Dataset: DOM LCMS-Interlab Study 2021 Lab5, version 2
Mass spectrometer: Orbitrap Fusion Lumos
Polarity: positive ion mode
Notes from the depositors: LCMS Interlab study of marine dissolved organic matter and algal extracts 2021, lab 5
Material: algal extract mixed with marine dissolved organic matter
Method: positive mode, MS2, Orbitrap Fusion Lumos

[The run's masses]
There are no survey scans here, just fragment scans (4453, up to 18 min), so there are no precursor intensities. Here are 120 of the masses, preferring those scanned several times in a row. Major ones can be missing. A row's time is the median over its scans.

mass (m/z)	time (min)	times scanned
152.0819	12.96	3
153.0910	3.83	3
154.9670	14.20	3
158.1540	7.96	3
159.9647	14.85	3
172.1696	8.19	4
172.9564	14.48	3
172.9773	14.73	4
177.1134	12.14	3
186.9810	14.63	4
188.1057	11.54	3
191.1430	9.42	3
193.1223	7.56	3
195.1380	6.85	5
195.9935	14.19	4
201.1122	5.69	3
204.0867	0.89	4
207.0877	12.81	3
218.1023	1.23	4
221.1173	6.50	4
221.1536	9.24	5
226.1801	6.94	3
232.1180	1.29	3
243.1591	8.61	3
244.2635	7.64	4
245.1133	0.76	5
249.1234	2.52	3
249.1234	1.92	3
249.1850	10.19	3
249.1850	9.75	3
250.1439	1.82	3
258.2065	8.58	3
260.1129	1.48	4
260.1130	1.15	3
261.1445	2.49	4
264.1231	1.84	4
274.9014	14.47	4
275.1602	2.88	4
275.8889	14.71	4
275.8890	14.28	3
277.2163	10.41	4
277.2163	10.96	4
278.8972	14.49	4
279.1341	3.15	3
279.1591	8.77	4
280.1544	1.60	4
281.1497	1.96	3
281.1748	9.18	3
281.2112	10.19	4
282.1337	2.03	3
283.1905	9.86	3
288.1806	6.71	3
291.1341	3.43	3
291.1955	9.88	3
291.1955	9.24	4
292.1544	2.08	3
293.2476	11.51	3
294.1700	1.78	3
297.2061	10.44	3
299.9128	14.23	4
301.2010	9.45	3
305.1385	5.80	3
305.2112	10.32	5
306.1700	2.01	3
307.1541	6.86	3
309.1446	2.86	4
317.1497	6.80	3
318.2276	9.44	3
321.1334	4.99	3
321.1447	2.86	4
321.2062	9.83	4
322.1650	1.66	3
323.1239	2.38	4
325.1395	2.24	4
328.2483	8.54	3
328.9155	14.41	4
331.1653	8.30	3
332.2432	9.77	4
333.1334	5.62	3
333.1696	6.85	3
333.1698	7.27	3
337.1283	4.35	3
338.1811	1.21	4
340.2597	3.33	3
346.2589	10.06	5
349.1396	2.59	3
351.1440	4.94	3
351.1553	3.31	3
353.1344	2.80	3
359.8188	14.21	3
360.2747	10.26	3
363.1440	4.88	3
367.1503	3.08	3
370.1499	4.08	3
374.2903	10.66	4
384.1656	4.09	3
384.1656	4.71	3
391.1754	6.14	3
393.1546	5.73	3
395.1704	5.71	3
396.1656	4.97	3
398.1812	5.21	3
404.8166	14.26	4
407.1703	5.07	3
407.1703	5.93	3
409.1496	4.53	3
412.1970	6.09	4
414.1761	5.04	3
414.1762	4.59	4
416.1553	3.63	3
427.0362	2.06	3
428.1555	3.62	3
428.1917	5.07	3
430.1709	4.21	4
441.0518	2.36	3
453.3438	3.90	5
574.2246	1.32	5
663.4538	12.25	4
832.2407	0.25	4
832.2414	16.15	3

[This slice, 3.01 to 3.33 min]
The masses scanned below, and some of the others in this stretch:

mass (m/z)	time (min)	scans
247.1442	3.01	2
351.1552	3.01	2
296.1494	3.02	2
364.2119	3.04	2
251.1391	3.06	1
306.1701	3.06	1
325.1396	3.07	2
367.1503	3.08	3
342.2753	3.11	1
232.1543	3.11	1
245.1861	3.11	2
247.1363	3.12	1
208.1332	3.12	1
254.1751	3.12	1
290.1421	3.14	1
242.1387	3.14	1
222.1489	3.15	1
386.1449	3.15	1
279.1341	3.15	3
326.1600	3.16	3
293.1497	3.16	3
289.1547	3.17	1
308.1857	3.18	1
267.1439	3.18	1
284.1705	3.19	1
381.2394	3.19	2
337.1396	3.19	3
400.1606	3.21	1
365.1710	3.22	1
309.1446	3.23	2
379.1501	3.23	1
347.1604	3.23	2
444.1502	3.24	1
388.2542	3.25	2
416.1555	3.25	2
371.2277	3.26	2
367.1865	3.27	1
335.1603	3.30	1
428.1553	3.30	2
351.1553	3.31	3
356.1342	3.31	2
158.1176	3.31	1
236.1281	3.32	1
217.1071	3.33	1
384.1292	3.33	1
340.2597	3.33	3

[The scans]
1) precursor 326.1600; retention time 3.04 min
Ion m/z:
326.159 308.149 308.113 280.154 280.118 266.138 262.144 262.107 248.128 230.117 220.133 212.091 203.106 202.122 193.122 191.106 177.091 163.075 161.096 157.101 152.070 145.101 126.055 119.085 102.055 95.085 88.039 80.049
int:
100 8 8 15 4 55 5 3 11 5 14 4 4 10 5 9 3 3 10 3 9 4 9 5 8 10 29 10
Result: Assigned product ions: 280.154 C15H22NO4+, 266.138 C14H20NO4+, 220.133 C13H18NO2+, 88.039 C3H6NO2+. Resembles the [M+H]+ spectrum of 3-Pyrrolidineacetic acid, 2-carboxy-4-[(1Z,3E,5R)-5-carboxy-1-methyl-1,3-hexadien-1-yl]-, (2S,3S,4S)- (CC(=CC=CC(C)C(=O)O)C1CNC(C(=O)O)C1CC(=O)O, m/z 312.1442); the precursor differs by +CH2. Ion C16H24NO6+, neutral C16H23NO6. Probably one more CH2 (methylated form or homolog); the site is not known. The formula is firmer than the structure.

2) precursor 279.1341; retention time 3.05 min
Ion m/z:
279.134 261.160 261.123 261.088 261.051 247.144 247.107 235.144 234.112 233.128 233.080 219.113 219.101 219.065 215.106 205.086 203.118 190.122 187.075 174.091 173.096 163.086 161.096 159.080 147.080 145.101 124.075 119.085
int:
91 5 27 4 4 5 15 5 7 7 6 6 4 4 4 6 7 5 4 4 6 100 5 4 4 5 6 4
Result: Tentative composition C14H19N2O4+.

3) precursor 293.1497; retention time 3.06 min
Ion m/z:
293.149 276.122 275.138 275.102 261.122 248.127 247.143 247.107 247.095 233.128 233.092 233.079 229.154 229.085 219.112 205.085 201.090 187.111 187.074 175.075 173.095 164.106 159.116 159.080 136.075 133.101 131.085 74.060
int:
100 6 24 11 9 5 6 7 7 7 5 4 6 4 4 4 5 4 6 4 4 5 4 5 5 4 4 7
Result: Assigned ions: 275.138 C15H19N2O3+, 261.122 C14H17N2O3+, 247.107 C13H15N2O3+, 74.060 C3H8NO+. Composition C15H21N2O4+; not identified further.
Possible structures for C15H20N2O4 [M+H]+ (probability):
- Bripiodionen, CC(C)C1OC(=C2C(=O)C(CC(N)=O)N=C2O)C=CC1C: 0.19
- not listed: 0.81

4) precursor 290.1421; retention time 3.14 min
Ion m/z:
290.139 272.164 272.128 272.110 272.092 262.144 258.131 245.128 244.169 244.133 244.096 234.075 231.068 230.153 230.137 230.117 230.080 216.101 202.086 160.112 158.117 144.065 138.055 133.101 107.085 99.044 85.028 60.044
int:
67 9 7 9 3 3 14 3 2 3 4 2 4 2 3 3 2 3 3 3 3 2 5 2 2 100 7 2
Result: Candidate ion formulas, none certain: C13H24NO4S+ 0.49. Low-mass fragments fit 99.044 C5H7O2+, 85.028 C4H5O2+.

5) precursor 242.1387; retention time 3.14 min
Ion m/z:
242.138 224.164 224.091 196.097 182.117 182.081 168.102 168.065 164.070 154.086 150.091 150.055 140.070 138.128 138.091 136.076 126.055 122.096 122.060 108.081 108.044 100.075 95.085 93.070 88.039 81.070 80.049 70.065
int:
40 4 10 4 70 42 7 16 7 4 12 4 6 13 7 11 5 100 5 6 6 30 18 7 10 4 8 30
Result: Assigned ions: 182.117 C10H16NO2+, 182.081 C9H12NO3+, 122.096 C8H12N+, 100.075 C5H10NO+, 95.085 C7H11+, 70.065 C4H8N+. [M+H]+ of C12H19NO4; best candidate, uncertain: C=C(C)C1CNC(C(=O)OC)C1CC(=O)OC.
Possible structures for C12H19NO4 [M+H]+ (probability):
- C=C(C)C1CNC(C(=O)OC)C1CC(=O)OC: 0.58
- not listed: 0.42

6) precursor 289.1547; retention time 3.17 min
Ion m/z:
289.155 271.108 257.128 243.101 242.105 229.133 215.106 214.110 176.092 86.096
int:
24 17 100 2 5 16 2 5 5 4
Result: Fragment formulas: 257.128 C15H17N2O2+, 229.133 C14H17N2O+, 86.096 C5H12N+. [M+H]+ of C16H20N2O3; best candidate, uncertain: COC(=O)c1ccc(C)cc1C1=NC(C)(C(C)C)C(=O)N1.
Possible structures for C16H20N2O3 [M+H]+ (probability):
- COC(=O)c1ccc(C)cc1C1=NC(C)(C(C)C)C(=O)N1: 0.61
- Imazamethabenz methyl (meta), COC(=O)c1cc(C)ccc1C1=NC(C)(C(C)C)C(=O)N1: 0.16
- Rollipyrrole, C=CC1=C(C)C(=O)NC1(C=C1NC(=O)C(CC)=C1C)OC: 0.06
- CCC1=C(C)C(=O)NC1=Cc1[nH]c(C)c(C(=O)OC)c1C: 0.04
- not listed: 0.13

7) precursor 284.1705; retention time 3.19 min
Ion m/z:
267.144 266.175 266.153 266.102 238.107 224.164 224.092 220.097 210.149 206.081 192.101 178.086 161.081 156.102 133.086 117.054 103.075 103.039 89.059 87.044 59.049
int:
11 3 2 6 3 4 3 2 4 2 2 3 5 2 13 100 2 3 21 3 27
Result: Fragment formulas: 117.054 C5H9O3+, 89.059 C4H9O2+, 59.049 C3H7O+. Ion C11H26NO7+, likely [M+NH4]+ of C11H22O7; structure open. Likely class: Carboxylic acids and derivatives.
Possible structures for C11H22O7 [M+NH4]+ (probability):
- COC(=O)COCCOCCOCCOCCO: 0.19
- not listed: 0.81

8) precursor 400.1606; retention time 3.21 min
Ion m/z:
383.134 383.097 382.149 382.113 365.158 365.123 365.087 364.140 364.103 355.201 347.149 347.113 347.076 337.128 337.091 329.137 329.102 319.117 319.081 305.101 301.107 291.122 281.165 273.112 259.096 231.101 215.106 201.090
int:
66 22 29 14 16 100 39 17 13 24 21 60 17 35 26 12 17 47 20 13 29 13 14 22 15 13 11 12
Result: Composition C18H26NO9+; not identified further.

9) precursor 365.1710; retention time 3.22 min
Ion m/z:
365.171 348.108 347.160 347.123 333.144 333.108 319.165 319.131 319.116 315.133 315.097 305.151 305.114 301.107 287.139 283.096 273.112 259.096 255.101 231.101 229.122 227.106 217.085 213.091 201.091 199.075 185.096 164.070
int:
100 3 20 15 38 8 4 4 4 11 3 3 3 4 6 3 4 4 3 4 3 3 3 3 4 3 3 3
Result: Fragments: 347.160 C18H23N2O5+, 333.144 C17H21N2O5+, 315.133 C17H19N2O4+. Composition C18H25N2O6+; not identified further.

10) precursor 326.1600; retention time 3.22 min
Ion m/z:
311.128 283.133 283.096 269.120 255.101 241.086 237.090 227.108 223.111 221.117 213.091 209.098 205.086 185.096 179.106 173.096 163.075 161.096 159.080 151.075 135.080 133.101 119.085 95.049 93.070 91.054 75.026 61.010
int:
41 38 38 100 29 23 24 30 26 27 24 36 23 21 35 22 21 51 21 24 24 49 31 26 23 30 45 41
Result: Tentative composition C16H24NO6+. A better scan would help confirm this.

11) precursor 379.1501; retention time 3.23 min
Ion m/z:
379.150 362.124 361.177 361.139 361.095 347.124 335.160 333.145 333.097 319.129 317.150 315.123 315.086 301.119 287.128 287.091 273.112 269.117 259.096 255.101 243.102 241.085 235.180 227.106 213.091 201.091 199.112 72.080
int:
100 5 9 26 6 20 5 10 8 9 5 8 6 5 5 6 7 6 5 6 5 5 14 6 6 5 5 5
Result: Assigned product ions: 361.139 C18H21N2O6+, 347.124 C17H19N2O6+, 333.097 C17H17O7+, 319.129 C16H19N2O5+, 273.112 C16H17O4+, 227.106 C15H15O2+. Composition C18H23N2O7+; not identified further.

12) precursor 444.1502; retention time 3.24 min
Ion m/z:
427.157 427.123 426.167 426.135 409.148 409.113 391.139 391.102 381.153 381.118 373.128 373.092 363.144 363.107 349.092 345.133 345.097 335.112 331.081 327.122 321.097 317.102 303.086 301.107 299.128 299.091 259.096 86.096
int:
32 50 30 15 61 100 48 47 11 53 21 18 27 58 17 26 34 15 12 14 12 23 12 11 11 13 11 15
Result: Fragment formulas: 409.113 C19H21O10+, 381.118 C18H21O9+, 363.107 C18H19O8+. Ion C19H26NO11+, likely [M+NH4]+ of C19H22O11; structure open.
Possible structures for C19H22O11 [M+NH4]+ (probability):
- CC(C)(C)C1CC2OC(=O)C34OC5OC(=O)C(O)C51C23C(O)C1OC(=O)C(O)C14O: 0.10
- not listed: 0.90

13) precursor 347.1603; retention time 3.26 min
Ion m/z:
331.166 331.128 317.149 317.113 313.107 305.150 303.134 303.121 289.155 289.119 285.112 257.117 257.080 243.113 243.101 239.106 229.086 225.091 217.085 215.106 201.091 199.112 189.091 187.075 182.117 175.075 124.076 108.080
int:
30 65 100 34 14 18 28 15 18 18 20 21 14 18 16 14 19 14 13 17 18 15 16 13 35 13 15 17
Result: Ion C18H23N2O5+, likely [M+H]+ of C18H22N2O5; structure open. A better scan would help confirm this.

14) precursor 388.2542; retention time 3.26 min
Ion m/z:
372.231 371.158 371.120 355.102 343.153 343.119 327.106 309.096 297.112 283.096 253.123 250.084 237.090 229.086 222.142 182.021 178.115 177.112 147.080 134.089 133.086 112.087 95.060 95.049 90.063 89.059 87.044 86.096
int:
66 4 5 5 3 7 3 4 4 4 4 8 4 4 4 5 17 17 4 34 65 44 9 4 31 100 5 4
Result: Fragments: 133.086 C6H13O3+, 89.059 C4H9O2+. [M+NH4]+ of C16H34O9, probably Octaethylene glycol, OCCOCCOCCOCCOCCOCCOCCOCCO. Much of the strong signal is not assigned to this ion.

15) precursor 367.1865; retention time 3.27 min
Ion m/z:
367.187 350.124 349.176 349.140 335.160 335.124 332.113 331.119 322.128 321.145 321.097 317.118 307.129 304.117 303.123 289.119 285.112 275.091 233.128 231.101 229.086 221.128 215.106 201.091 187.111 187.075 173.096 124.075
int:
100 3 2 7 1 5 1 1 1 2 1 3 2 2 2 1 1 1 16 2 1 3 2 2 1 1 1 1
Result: Tentative composition C18H27N2O6+. Another ion of the same compound would help confirm this.

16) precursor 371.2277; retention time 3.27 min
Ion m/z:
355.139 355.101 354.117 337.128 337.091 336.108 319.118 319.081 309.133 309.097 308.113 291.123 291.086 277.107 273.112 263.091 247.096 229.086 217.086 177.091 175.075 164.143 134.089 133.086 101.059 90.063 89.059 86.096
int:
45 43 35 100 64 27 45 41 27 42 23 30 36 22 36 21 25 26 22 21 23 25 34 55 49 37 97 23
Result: Comes out with scan 14, and the two masses fit one molecule, C16H34O9, as [M+NH4]+ there and [M+H]+ here. From this scan alone: Low-mass fragments fit 164.143 C11H18N+, 133.086 C6H13O3+, 101.059 C5H9O2+, 89.059 C4H9O2+, 86.096 C5H12N+.

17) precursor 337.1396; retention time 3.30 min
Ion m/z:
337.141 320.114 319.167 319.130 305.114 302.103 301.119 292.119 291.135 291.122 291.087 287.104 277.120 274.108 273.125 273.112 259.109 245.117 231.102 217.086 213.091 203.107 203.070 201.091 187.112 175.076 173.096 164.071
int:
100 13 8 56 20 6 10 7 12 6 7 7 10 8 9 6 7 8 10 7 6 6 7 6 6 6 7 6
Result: Composition C16H21N2O6+; not identified further. A better scan would help confirm this.

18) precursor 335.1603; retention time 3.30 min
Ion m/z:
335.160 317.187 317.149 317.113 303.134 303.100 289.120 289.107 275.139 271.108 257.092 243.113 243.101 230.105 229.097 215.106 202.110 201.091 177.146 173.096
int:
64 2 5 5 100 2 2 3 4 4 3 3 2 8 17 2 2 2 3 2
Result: Assigned ions: 317.149 C17H21N2O4+, 303.134 C16H19N2O4+, 229.097 C13H13N2O2+. Tentative composition C17H23N2O5+.

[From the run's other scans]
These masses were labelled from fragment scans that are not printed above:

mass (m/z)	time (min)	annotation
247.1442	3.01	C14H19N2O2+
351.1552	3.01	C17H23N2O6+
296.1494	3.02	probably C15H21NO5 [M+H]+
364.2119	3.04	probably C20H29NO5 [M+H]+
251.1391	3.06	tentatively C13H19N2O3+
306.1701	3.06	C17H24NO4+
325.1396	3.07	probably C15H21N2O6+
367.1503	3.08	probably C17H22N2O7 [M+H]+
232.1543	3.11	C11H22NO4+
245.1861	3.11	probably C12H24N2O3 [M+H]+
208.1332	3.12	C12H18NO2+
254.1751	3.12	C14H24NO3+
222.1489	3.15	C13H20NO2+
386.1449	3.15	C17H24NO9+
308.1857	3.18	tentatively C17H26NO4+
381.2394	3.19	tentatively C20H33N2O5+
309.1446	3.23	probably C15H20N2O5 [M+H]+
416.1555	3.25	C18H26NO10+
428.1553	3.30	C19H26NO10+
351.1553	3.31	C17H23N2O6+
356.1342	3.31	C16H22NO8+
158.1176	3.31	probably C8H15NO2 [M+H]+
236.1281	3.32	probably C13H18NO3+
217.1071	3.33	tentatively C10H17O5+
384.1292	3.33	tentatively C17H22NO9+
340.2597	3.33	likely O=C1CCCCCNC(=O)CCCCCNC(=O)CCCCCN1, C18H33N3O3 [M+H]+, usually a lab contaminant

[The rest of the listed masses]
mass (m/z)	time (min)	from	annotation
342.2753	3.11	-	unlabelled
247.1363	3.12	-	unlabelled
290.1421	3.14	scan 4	unlabelled
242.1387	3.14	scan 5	tentatively C=C(C)C1CNC(C(=O)OC)C1CC(=O)OC, C12H19NO4 [M+H]+
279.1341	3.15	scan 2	tentatively C14H19N2O4+
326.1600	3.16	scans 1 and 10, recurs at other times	probably C16H23NO6 [M+H]+ (perhaps background, or a peak's tail)
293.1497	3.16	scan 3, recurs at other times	C15H21N2O4+ (perhaps background, or a peak's tail)
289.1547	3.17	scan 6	tentatively COC(=O)c1ccc(C)cc1C1=NC(C)(C(C)C)C(=O)N1, C16H20N2O3 [M+H]+
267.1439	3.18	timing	probably [M+H]+ of the molecule that gives 284.1705 (C11H22O7)
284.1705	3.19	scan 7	probably C11H22O7 [M+NH4]+
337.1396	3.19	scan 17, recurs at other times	probably C16H21N2O6+ (perhaps background, or a peak's tail)
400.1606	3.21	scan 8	C18H26NO9+
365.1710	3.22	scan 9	C18H25N2O6+
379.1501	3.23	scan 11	C18H23N2O7+
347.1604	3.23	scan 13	probably C18H22N2O5 [M+H]+
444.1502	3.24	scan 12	probably C19H22O11 [M+NH4]+
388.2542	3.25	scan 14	likely Octaethylene glycol, C16H34O9 [M+NH4]+ (the spectrum may be mixed), usually a lab contaminant
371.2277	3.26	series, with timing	probably [M+H]+ of the molecule that gives 388.2542 (likely Octaethylene glycol), usually a lab contaminant
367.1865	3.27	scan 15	tentatively C18H27N2O6+
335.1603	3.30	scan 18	tentatively C17H23N2O5+

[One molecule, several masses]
- At 3.19 min, 2 masses probably come from one molecule, C11H22O7: 284.1705 [M+NH4]+ and 267.1439 [M+H]+.
- At 3.25 min, 2 masses probably come from one molecule, likely Octaethylene glycol (C16H34O9), usually a lab contaminant: 388.2542 [M+NH4]+ and 371.2277 [M+H]+.